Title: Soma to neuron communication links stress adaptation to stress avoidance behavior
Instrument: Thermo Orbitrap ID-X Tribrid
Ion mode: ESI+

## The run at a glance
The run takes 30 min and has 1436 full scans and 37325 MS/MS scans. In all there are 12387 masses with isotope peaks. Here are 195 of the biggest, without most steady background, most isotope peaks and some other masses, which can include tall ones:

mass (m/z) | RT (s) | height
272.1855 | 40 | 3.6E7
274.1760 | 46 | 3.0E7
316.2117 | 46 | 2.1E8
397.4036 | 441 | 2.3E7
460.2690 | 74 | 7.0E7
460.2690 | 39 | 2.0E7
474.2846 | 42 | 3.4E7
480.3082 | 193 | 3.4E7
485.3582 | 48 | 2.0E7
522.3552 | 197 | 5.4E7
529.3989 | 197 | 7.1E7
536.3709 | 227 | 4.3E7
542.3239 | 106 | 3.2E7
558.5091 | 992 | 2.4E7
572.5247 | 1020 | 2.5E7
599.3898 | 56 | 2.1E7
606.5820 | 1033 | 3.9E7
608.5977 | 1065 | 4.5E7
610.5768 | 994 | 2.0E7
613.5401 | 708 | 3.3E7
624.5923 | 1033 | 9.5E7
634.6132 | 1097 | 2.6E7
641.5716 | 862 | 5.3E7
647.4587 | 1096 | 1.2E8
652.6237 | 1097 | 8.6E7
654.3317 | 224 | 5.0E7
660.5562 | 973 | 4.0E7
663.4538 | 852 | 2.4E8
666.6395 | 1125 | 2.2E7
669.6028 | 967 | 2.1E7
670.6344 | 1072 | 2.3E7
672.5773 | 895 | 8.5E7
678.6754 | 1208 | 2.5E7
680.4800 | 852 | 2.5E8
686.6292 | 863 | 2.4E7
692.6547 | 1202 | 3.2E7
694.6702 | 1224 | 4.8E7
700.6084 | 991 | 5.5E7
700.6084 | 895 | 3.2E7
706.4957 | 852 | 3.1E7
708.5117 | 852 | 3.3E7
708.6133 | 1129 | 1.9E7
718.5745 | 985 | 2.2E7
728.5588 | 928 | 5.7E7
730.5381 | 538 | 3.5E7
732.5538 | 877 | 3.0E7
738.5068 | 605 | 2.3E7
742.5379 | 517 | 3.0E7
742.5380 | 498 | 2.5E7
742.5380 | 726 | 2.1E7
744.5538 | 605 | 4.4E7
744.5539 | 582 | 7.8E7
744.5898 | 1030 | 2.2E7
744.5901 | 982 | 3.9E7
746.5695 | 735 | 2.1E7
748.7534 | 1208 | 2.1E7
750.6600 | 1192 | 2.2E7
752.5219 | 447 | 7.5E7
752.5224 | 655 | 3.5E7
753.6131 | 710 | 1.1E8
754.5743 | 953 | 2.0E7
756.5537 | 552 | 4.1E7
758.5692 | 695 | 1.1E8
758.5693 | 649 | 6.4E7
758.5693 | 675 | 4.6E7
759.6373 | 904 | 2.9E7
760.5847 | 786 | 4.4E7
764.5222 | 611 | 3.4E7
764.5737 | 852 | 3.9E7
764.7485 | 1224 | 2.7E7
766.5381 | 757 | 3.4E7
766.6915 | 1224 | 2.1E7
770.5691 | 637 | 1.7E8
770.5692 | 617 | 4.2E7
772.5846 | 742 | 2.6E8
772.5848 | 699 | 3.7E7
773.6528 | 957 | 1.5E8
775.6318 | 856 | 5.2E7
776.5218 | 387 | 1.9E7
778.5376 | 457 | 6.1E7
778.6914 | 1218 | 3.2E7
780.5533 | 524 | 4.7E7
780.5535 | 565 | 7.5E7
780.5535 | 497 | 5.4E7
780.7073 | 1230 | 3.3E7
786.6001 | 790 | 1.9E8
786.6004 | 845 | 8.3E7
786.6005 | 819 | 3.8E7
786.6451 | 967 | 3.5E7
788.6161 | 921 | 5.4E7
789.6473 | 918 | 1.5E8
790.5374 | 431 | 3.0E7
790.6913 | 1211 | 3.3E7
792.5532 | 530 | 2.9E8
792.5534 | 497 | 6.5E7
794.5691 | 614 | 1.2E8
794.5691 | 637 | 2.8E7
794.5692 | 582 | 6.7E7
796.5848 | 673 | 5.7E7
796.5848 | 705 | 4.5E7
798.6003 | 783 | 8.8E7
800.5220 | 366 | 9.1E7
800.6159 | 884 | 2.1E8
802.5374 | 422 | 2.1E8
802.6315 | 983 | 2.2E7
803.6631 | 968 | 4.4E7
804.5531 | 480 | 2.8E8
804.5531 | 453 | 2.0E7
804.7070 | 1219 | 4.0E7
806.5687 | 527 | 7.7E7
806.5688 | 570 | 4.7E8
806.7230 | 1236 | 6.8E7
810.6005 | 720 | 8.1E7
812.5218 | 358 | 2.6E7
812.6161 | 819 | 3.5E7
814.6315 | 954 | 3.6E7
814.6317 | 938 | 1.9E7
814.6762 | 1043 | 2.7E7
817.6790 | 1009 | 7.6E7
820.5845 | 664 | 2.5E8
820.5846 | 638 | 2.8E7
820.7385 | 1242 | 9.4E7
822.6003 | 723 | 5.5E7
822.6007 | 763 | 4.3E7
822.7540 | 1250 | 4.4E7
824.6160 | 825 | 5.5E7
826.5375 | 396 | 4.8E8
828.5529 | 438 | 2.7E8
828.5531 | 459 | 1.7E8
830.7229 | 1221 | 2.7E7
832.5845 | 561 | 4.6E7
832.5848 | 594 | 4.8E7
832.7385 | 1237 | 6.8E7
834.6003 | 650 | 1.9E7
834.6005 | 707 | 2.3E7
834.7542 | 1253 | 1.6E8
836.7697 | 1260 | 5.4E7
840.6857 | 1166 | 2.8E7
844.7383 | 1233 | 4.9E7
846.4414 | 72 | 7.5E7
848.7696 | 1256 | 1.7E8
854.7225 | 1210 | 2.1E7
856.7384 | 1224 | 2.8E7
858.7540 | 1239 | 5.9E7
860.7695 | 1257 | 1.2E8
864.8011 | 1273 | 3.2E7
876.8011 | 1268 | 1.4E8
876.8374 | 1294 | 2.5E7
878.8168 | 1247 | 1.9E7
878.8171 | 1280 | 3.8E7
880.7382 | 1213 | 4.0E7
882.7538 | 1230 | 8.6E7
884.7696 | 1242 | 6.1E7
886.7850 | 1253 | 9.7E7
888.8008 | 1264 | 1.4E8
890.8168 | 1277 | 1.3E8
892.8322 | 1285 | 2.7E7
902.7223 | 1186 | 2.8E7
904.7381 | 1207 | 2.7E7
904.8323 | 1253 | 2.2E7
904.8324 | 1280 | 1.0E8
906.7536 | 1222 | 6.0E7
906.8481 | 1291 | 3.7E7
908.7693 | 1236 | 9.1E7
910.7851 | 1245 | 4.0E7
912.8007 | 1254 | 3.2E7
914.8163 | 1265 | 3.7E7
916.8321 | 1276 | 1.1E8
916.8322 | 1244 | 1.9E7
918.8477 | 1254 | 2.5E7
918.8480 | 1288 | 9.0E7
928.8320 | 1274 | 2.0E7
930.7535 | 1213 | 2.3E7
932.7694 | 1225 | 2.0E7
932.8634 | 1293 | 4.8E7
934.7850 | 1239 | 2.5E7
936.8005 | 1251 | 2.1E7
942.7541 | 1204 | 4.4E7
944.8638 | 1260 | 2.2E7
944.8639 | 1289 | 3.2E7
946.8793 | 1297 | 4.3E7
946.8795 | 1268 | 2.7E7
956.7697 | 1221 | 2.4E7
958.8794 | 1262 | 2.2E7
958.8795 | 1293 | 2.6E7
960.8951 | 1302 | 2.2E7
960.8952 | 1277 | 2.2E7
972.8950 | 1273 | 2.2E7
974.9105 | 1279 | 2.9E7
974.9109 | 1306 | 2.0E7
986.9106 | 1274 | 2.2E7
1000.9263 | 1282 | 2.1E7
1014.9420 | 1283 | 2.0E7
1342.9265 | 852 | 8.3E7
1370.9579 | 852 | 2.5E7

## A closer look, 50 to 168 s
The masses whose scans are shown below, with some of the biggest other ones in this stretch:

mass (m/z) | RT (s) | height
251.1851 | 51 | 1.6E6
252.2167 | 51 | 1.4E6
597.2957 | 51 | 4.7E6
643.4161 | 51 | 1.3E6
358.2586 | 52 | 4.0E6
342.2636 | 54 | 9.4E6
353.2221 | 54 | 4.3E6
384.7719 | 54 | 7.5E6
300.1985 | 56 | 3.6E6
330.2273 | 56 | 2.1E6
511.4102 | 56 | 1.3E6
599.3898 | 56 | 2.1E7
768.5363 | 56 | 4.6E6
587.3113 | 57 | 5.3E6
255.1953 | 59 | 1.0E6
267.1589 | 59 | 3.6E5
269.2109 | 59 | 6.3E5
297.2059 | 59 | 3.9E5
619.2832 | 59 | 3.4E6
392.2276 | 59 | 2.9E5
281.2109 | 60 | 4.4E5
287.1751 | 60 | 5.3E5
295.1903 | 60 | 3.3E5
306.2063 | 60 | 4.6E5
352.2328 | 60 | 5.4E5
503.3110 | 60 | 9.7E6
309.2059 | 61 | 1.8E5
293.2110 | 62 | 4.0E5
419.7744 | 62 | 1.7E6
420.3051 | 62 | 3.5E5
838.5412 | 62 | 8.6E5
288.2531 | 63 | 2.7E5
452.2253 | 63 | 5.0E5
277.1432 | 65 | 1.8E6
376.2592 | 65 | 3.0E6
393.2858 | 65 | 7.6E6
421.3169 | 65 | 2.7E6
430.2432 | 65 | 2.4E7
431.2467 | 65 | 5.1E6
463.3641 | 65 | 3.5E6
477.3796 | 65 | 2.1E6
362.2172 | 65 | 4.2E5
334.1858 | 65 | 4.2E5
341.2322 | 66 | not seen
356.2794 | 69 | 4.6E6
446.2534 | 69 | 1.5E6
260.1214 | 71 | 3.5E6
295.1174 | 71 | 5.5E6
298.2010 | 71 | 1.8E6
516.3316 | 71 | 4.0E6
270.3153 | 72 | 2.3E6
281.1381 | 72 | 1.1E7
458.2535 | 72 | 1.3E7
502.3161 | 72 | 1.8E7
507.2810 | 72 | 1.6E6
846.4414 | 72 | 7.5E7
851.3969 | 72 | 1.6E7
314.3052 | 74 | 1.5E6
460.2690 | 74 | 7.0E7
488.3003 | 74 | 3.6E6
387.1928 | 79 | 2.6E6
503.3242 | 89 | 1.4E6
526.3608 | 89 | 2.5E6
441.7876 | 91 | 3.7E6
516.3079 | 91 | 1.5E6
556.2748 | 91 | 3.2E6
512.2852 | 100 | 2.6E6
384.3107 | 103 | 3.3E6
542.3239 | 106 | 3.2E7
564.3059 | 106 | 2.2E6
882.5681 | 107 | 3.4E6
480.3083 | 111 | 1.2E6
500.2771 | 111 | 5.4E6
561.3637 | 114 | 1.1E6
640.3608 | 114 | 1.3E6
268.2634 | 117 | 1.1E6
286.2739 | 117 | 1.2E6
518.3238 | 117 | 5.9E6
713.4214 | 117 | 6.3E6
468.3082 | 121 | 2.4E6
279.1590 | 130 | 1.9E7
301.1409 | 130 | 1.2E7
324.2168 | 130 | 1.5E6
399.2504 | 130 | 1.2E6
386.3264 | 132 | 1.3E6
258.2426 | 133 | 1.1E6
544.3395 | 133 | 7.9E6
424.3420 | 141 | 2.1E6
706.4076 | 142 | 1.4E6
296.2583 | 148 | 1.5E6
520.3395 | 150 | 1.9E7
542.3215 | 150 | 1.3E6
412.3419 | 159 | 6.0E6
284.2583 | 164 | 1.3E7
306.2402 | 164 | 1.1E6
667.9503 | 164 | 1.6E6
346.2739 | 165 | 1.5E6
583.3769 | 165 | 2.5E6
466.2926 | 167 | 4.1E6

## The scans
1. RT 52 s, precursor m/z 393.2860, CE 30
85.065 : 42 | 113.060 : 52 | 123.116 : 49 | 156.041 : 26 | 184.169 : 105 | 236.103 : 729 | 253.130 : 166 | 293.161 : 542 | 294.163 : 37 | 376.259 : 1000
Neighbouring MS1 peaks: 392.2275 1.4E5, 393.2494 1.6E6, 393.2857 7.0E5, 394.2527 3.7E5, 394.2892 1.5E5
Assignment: Precursor loses NH3 to 376.259. Peaks explained: 376.259 C21H34N3O3+, 293.161 C14H21N4O3+, 236.103 C11H14N3O3+. Tentative composition C21H37N4O3+. The spectrum may be mixed.

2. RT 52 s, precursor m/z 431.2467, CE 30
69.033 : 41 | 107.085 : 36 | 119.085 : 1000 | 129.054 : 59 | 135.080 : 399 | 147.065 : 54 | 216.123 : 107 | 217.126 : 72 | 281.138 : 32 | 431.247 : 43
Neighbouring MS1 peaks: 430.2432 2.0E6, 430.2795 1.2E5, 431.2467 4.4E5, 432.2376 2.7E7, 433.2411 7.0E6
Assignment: [M+H]+ of C21H35NO8, probably COC(=O)CCC(=O)OCCN1C(C)(C)CC(OC(=O)CCC(=O)OC)CC1(C)C. The selected precursor is its M+1 isotope peak.

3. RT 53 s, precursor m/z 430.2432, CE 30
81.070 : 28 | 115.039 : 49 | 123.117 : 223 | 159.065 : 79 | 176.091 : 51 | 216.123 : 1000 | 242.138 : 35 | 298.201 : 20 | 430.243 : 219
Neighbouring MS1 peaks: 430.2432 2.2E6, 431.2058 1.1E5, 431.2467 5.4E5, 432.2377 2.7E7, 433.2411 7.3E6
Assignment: Peaks explained: 216.123 C10H18NO4+, 159.065 C7H11O4+, 123.117 C9H15+. [M+H]+ of C21H35NO8, probably COC(=O)CCC(=O)OCCN1C(C)(C)CC(OC(=O)CCC(=O)OC)CC1(C)C. Class: Carboxylic acids and derivatives.
Chance of each structure for C21H35NO8 [M+H]+:
  COC(=O)CCC(=O)OCCN1C(C)(C)CC(OC(=O)CCC(=O)OC)CC1(C)C, p=0.78
  something else, p=0.22

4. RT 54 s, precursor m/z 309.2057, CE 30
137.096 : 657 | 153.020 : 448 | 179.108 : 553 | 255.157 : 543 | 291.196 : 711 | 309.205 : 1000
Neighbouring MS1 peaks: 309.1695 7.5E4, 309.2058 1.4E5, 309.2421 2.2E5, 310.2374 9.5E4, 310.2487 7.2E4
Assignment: Precursor loses H2O to 291.196. Tentative composition C18H29O4+. The spectrum may be mixed.

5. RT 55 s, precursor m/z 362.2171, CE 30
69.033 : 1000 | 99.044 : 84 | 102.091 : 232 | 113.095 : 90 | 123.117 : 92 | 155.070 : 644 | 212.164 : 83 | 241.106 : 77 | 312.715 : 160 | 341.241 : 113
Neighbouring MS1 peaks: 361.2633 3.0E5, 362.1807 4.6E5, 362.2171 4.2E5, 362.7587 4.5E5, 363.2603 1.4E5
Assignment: Tentative composition C17H32NO7+. The spectrum may be mixed.

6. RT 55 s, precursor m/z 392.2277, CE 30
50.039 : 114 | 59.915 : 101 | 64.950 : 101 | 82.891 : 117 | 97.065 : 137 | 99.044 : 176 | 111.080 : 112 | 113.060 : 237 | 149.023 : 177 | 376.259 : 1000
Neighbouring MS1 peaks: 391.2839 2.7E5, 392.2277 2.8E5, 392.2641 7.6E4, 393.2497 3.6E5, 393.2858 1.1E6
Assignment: Tentative composition C18H34NO8+. The call may need more than this one scan. Much of the strong signal is not assigned to this ion.

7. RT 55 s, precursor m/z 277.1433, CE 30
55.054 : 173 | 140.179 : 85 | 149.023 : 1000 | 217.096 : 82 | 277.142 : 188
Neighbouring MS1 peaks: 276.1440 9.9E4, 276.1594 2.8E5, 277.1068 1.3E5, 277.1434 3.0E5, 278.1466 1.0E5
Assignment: Tentative composition C16H21O4+.
Chance of each structure:
  1-O-butyl 2-O-cyclobutyl benzene-1,2-dicarboxylate, CCCCOC(=O)c1ccccc1C(=O)OC1CCC1 as [M+H]+, p=0.05
  Mono(2-ethyl-5-hydroxyhexyl)phthalate, CCC(CCC(C)O)COC(=O)c1ccccc1C(=O)O as [M+H-H2O]+, p=0.05
  2-O-but-2-enyl 1-O-butyl benzene-1,2-dicarboxylate, CC=CCOC(=O)c1ccccc1C(=O)OCCCC as [M+H]+, p=0.04
  something else, p=0.86

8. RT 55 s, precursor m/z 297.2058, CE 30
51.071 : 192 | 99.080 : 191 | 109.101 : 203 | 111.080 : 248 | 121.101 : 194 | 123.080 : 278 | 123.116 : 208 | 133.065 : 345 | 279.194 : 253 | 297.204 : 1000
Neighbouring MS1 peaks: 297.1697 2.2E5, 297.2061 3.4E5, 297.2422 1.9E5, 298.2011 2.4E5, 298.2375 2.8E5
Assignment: Precursor loses H2O to 279.194. Peaks explained: 279.194 C17H27O3+, 133.065 C9H9O+, 123.116 C9H15+, 123.080 C8H11O+, 111.080 C7H11O+, 109.101 C8H13+. Tentative composition C17H29O4+. The spectrum may be mixed.
Chance of each structure for C17H28O4 [M+H]+:
  10-Deoxymethynolide, CCC1OC(=O)C(C)C(O)C(C)CC(C)C(=O)C=CC1C, p=0.39
  COC1OC2(OC)CC3(O)CCCC(C)C3(C)CC2=C1C, p=0.04
  COC1OCC2=C1CC(C)(OC)C1CC(C)(C)CC1C2O, p=0.04
  C=CC(C)(O)CC=CC(C)(O)CCC(OC(C)=O)C(=C)C, p=0.03
  something else, p=0.50

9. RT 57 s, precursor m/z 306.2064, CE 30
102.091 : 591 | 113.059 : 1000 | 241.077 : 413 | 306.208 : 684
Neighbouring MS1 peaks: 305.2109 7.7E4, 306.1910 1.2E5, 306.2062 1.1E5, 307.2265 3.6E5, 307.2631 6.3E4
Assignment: The ion is C18H28NO3+.

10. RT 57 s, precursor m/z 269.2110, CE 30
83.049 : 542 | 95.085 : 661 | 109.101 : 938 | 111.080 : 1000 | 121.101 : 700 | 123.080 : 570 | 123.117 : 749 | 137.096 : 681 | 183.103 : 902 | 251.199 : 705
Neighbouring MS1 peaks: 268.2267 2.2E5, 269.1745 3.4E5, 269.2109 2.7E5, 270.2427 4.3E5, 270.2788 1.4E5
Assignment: The ion is C16H29O3+.

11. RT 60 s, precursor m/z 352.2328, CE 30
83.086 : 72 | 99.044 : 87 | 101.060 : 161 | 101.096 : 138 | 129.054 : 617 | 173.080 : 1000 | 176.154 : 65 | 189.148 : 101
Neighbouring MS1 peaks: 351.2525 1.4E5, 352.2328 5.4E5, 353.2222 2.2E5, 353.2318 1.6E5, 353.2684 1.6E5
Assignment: Ion C16H34NO7+, likely [M+NH4]+ of C16H30O7; structure open.
Chance of each structure for C16H30O7 [M+NH4]+:
  CCCCOCCOCCOCCOC(=O)CCCC(=O)OC (in silico), p=0.18
  something else, p=0.82

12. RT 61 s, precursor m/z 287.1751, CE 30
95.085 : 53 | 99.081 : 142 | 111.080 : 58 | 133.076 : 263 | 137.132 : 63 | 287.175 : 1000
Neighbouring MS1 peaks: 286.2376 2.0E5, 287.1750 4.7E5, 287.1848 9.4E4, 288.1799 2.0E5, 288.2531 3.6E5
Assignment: The ion is C17H23N2O2+.

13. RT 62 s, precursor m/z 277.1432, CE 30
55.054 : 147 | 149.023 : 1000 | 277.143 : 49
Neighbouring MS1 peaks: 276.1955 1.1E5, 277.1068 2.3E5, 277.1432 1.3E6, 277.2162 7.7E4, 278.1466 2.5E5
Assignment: The ion is C16H21O4+.

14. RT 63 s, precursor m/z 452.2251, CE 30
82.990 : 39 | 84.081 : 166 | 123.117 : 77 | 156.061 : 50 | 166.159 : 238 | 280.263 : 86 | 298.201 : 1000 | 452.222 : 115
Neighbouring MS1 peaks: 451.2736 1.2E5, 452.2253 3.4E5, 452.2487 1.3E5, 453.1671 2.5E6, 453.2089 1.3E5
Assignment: Appears at about the same time as scan 3, and together they fit one molecule, C21H35NO8, as [M+H]+ there and [M+Na]+ here. Tentatively COC(=O)CCC(=O)OCCN1C(C)(C)CC(OC(=O)CCC(=O)OC)CC1(C)C (C21H35NO8, [M+Na]+).
Chance of each structure for C21H35NO8 [M+Na]+:
  COC(=O)CCC(=O)OCCN1C(C)(C)CC(OC(=O)CCC(=O)OC)CC1(C)C, p=0.51
  something else, p=0.49

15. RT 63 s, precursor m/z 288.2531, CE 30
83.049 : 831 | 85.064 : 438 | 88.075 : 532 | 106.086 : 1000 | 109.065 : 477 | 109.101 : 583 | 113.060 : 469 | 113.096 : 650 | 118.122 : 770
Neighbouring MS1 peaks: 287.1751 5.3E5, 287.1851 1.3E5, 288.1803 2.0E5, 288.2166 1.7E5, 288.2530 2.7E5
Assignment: Assigned product ions: 106.086 C4H12NO2+, 83.049 C5H7O+. The ion is C16H34NO3+.

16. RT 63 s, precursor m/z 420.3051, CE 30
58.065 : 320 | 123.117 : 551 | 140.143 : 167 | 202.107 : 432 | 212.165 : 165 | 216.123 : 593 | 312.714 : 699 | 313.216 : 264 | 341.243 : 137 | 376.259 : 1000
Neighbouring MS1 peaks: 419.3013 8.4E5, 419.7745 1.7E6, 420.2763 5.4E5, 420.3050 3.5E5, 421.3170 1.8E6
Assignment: Small ions: 140.143 C9H18N+, 123.117 C9H15+, 58.065 C3H8N+. The spectrum may be mixed.

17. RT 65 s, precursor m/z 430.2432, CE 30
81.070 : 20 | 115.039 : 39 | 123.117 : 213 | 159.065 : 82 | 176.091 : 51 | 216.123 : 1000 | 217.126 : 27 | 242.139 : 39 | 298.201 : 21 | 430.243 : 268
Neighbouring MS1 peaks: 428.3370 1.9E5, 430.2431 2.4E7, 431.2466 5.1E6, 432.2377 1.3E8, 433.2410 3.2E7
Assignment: Assigned product ions: 216.123 C10H18NO4+, 123.117 C9H15+. The ion is C21H36NO8+. Class: Carboxylic acids and derivatives.

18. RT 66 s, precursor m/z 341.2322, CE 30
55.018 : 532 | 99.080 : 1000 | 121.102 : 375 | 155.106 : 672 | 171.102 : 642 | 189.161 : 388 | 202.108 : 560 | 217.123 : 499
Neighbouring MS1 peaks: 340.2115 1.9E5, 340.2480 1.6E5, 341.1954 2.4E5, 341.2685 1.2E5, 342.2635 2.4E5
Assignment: Tentative composition C19H33O5+. This ion alone may not settle the call.

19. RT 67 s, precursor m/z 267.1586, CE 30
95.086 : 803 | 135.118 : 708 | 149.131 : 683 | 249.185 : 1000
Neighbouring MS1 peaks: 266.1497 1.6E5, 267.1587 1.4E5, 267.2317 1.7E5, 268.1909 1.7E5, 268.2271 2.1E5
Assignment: Tentative composition C15H23O4+. A better scan would help confirm this. The spectrum may be mixed.

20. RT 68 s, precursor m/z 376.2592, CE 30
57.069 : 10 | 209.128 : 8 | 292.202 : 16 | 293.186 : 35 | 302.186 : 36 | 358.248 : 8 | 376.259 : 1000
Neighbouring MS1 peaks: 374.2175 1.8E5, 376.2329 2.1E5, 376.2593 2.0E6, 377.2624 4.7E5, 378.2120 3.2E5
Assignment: The ion is C21H34N3O3+.

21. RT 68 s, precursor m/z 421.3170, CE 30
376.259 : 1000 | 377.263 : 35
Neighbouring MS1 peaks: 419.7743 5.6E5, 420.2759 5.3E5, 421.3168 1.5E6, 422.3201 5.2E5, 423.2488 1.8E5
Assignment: Precursor loses C2H7N to 376.259. Tentative composition C23H41N4O3+.

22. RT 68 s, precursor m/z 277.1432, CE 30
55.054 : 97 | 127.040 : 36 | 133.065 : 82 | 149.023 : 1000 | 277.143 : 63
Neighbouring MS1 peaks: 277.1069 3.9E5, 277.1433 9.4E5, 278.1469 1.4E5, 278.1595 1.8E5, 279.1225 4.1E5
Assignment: Fragments: 149.023 C8H5O3+, 55.054 C4H7+. The ion is C16H21O4+.

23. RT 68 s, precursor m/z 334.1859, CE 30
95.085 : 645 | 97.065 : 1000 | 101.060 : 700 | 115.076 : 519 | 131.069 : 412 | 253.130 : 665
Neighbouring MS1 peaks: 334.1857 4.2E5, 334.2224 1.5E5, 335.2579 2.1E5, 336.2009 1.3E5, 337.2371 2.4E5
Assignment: Tentative composition C15H28NO7+. A better scan would help confirm this.

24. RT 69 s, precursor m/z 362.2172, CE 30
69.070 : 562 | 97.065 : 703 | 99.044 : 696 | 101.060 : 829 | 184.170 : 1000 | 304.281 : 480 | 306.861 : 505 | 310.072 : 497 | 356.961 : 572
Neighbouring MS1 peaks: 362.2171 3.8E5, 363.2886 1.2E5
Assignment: Tentative composition C17H32NO7+.
Chance of each structure for C17H28O7 [M+NH4]+:
  [6-oxo-6-(2-prop-2-enoyloxyethoxy)hexyl] 6-hydroxyhexanoate, C=CC(=O)OCCOC(=O)CCCCCOC(=O)CCCCCO, p=0.22
  something else, p=0.78

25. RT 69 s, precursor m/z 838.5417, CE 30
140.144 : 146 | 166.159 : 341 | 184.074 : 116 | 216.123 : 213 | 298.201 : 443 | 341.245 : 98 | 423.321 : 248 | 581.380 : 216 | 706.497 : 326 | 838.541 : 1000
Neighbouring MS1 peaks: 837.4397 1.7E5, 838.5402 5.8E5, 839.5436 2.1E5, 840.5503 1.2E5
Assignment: Precursor loses C5H8O4 to 706.497. Small ions: 166.159 C11H20N+.

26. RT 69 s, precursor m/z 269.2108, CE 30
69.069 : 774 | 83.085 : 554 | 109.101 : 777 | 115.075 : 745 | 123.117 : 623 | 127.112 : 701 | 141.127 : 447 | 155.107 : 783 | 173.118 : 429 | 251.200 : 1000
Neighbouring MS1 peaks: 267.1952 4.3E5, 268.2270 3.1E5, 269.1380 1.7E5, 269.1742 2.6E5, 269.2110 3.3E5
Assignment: Precursor loses H2O to 251.200. Tentative composition C16H29O3+. The spectrum may be mixed.

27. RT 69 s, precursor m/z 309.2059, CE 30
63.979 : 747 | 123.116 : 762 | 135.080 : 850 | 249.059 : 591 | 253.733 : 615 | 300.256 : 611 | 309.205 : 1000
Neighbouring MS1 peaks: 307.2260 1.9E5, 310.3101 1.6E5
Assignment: Tentative composition C18H29O4+. A better scan would help confirm this.

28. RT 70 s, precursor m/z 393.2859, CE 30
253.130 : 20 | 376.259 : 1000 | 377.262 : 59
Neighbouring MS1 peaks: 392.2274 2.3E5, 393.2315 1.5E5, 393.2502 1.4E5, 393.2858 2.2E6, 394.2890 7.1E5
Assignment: Precursor loses NH3 to 376.259. Tentative composition C21H37N4O3+.

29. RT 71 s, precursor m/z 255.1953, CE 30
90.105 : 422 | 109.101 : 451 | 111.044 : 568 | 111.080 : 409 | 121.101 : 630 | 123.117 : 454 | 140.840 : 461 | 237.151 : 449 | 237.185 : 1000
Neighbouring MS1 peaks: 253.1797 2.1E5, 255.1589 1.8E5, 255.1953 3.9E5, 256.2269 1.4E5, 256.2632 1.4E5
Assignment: The ion is C15H27O3+.

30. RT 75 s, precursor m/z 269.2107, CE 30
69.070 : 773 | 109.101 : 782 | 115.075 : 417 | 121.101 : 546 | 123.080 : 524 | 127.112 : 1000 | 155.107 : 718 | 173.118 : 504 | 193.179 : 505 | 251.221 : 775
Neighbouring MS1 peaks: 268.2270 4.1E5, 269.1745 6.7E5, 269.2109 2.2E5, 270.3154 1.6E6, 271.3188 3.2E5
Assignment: The ion is C16H29O3+.

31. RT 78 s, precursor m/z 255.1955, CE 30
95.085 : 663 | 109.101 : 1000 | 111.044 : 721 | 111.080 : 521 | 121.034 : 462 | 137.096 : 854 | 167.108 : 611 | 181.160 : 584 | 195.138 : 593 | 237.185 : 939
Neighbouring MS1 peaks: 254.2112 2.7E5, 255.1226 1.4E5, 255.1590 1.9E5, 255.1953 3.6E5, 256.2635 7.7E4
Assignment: Fragments: 195.138 C12H19O2+, 137.096 C9H13O+, 111.080 C7H11O+, 111.044 C6H7O2+, 109.101 C8H13+, 95.085 C7H11+. Ion C15H27O3+, likely [M+H]+ of C15H26O3; structure open.
Chance of each structure for C15H26O3 [M+H]+:
  5-hexyl-2-hydroxy-2-pentyluran-3-one, CCCCCCC1=CC(=O)C(O)(CCCCC)O1, p=0.04
  5-hydroxy-3,4-dimethyl-5-nonylfuran-2-one, CCCCCCCCCC1(O)OC(=O)C(C)=C1C, p=0.03
  CCCCCC1OC(=O)C(C)C2CCC(O2)C1C (in silico), p=0.03
  something else, p=0.90

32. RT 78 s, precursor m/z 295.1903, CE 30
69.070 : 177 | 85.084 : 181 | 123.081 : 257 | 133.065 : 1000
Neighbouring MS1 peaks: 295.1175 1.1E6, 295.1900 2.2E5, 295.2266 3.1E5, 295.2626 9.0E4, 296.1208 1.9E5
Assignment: Fragment formulas: 133.065 C9H9O+, 123.081 C8H11O+, 69.070 C5H9+. The ion is C17H27O4+.

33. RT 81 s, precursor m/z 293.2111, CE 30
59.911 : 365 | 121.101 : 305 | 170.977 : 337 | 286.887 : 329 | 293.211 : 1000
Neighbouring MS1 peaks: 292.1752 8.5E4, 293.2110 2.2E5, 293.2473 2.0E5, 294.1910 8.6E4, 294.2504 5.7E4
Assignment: Tentative composition C18H29O3+. A better scan would help confirm this. The spectrum may be mixed.

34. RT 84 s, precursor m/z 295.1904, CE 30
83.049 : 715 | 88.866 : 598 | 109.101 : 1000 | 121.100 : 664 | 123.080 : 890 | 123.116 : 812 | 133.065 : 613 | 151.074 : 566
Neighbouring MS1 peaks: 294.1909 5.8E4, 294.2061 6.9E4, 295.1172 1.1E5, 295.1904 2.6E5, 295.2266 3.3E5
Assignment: Tentative composition C17H27O4+. The spectrum may be mixed.

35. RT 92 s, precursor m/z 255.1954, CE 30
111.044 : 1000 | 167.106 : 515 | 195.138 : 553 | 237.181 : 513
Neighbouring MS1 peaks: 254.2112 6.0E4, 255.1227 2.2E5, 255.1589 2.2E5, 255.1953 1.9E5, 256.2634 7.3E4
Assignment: Ion C15H27O3+, likely [M+H]+ of C15H26O3; structure open. The spectrum may be mixed.

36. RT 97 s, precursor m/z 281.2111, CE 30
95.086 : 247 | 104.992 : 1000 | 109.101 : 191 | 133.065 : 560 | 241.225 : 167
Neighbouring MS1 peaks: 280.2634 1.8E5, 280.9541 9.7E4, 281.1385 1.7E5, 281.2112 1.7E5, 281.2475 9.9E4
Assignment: The ion is C17H29O3+. A better scan would help confirm this. The spectrum may be mixed.

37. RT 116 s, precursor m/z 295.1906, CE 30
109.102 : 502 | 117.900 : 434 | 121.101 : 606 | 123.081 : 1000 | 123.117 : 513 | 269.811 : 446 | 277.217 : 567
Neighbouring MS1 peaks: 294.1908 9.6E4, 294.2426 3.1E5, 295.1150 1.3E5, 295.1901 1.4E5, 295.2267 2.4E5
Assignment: The ion is C17H27O4+.
Chance of each structure for C17H26O4 [M+H]+:
  Nordihydrocapsiate, COc1cc(COC(=O)CCCCCC(C)C)ccc1O, p=0.11
  something else, p=0.89

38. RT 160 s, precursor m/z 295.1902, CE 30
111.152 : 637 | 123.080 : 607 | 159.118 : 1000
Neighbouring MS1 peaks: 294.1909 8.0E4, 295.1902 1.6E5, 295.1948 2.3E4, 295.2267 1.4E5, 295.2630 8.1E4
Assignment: The ion is C17H27O4+. A better scan would help confirm this. The spectrum may be mixed.

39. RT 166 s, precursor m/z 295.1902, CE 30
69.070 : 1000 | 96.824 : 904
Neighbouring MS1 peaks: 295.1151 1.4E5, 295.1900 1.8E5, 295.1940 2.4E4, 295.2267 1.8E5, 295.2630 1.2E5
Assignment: Tentative composition C17H27O4+. A better scan would help confirm this. The spectrum may be mixed.

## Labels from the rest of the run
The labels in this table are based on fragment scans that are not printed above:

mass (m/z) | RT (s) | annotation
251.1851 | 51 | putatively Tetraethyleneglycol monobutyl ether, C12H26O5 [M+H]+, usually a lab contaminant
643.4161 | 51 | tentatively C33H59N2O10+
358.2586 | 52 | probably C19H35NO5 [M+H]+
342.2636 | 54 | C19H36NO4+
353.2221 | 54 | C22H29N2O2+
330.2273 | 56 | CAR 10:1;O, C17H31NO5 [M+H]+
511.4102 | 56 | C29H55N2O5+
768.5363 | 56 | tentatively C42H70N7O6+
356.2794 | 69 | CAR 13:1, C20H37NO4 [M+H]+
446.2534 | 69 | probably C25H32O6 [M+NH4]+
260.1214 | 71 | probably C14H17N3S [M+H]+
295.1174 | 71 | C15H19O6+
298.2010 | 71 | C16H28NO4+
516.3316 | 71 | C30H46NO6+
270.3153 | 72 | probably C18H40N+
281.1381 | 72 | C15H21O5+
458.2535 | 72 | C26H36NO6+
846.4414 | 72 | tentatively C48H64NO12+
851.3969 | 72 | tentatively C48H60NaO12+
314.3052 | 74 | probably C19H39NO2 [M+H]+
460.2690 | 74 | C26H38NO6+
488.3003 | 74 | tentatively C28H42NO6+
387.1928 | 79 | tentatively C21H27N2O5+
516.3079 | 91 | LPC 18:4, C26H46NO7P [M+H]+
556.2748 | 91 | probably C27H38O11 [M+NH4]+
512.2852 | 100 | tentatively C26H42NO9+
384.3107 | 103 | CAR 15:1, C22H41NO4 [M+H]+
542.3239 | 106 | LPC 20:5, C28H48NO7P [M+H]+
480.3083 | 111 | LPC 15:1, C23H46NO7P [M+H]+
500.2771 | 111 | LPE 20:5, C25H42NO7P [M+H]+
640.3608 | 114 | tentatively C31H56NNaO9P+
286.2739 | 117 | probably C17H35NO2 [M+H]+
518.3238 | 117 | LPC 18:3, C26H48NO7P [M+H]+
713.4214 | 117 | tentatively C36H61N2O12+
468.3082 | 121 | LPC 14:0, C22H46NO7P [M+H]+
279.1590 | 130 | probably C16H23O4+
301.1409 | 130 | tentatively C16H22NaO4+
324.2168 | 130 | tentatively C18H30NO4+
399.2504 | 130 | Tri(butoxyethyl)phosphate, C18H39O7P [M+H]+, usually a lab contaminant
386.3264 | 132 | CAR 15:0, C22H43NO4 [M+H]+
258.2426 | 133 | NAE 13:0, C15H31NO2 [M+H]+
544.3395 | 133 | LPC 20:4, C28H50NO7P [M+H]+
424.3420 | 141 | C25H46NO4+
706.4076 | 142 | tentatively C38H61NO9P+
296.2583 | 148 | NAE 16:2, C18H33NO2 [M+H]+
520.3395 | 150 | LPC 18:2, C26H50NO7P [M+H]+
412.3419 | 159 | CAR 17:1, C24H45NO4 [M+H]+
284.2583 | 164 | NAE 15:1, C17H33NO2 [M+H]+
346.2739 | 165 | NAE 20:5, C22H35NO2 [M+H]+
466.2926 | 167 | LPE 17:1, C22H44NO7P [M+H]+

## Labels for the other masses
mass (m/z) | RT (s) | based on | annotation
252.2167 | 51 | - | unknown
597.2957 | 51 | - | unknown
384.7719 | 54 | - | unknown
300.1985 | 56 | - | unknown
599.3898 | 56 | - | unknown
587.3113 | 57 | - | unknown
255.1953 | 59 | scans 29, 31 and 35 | probably C15H26O3 [M+H]+
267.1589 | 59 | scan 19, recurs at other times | tentatively C15H23O4+ (the spectrum may be mixed) (perhaps background, or a peak's tail)
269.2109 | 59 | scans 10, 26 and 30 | C16H29O3+
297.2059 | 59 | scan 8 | tentatively C17H29O4+ (the spectrum may be mixed)
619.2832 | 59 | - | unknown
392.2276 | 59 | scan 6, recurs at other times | tentatively C18H34NO8+ (the spectrum may be mixed) (perhaps background, or a peak's tail)
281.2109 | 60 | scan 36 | probably C17H29O3+ (the spectrum may be mixed)
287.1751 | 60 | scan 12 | C17H23N2O2+
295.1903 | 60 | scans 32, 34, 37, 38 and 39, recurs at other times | C17H27O4+ (perhaps background, or a peak's tail)
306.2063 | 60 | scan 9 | C18H28NO3+
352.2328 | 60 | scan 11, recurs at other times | probably C16H30O7 [M+NH4]+ (perhaps background, or a peak's tail)
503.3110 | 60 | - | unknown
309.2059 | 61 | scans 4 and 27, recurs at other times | tentatively C18H29O4+ (the spectrum may be mixed) (perhaps background, or a peak's tail)
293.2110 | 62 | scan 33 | tentatively C18H29O3+ (the spectrum may be mixed)
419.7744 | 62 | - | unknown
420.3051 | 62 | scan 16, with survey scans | probably an isotope peak of 419.3014
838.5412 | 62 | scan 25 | unknown
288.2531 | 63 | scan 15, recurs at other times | C16H34NO3+ (perhaps background, or a peak's tail)
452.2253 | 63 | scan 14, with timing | probably [M+Na]+ of the molecule that gives 430.2432 (C21H35NO8), usually a lab contaminant
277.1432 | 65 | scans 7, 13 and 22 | tentatively C16H21O4+
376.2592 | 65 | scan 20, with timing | C21H34N3O3+, probably an in-source fragment of the molecule that gives 421.3169 (tentatively C23H41N4O3+)
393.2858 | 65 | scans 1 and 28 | tentatively C21H37N4O3+ (the spectrum may be mixed)
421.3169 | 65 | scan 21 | tentatively C23H41N4O3+
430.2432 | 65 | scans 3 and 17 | likely COC(=O)CCC(=O)OCCN1C(C)(C)CC(OC(=O)CCC(=O)OC)CC1(C)C, C21H35NO8 [M+H]+, usually a lab contaminant
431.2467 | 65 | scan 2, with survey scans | probably an isotope peak of 430.2432
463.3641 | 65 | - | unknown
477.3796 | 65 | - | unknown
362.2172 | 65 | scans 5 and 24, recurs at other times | tentatively C17H32NO7+ (the spectrum may be mixed) (perhaps background, or a peak's tail)
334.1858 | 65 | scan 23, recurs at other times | tentatively C15H28NO7+ (perhaps background, or a peak's tail)
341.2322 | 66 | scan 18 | tentatively C19H33O5+ (not in the survey scan, so doubtful)
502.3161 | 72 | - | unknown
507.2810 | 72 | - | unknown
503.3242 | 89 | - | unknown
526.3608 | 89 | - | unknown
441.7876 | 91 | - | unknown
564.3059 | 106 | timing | probably [M+Na]+ of the molecule that gives 542.3239 (LPC 20:5)
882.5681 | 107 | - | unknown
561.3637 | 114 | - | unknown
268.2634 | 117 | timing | probably [M+H-H2O]+ of the molecule that gives 286.2739 (C17H35NO2)
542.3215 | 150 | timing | probably [M+Na]+ of the molecule that gives 520.3395 (LPC 18:2)
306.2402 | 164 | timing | probably [M+Na]+ of the molecule that gives 284.2583 (NAE 15:1)
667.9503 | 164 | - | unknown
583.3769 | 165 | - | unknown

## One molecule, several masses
- At 65 s, 2 masses probably come from one molecule, likely COC(=O)CCC(=O)OCCN1C(C)(C)CC(OC(=O)CCC(=O)OC)CC1(C)C (C21H35NO8), usually a lab contaminant: 430.2432 [M+H]+ and 452.2253 [M+Na]+.
- At 106 s, 2 masses probably come from one molecule, LPC 20:5 (C28H48NO7P): 542.3239 [M+H]+ and 564.3059 [M+Na]+.
- At 117 s, 2 masses probably come from one molecule, C17H35NO2: 286.2739 [M+H]+ and 268.2634 [M+H-H2O]+.
- At 150 s, 2 masses probably come from one molecule, LPC 18:2 (C26H50NO7P): 520.3395 [M+H]+ and 542.3215 [M+Na]+.
- At 164 s, 2 masses probably come from one molecule, NAE 15:1 (C17H33NO2): 284.2583 [M+H]+ and 306.2402 [M+Na]+.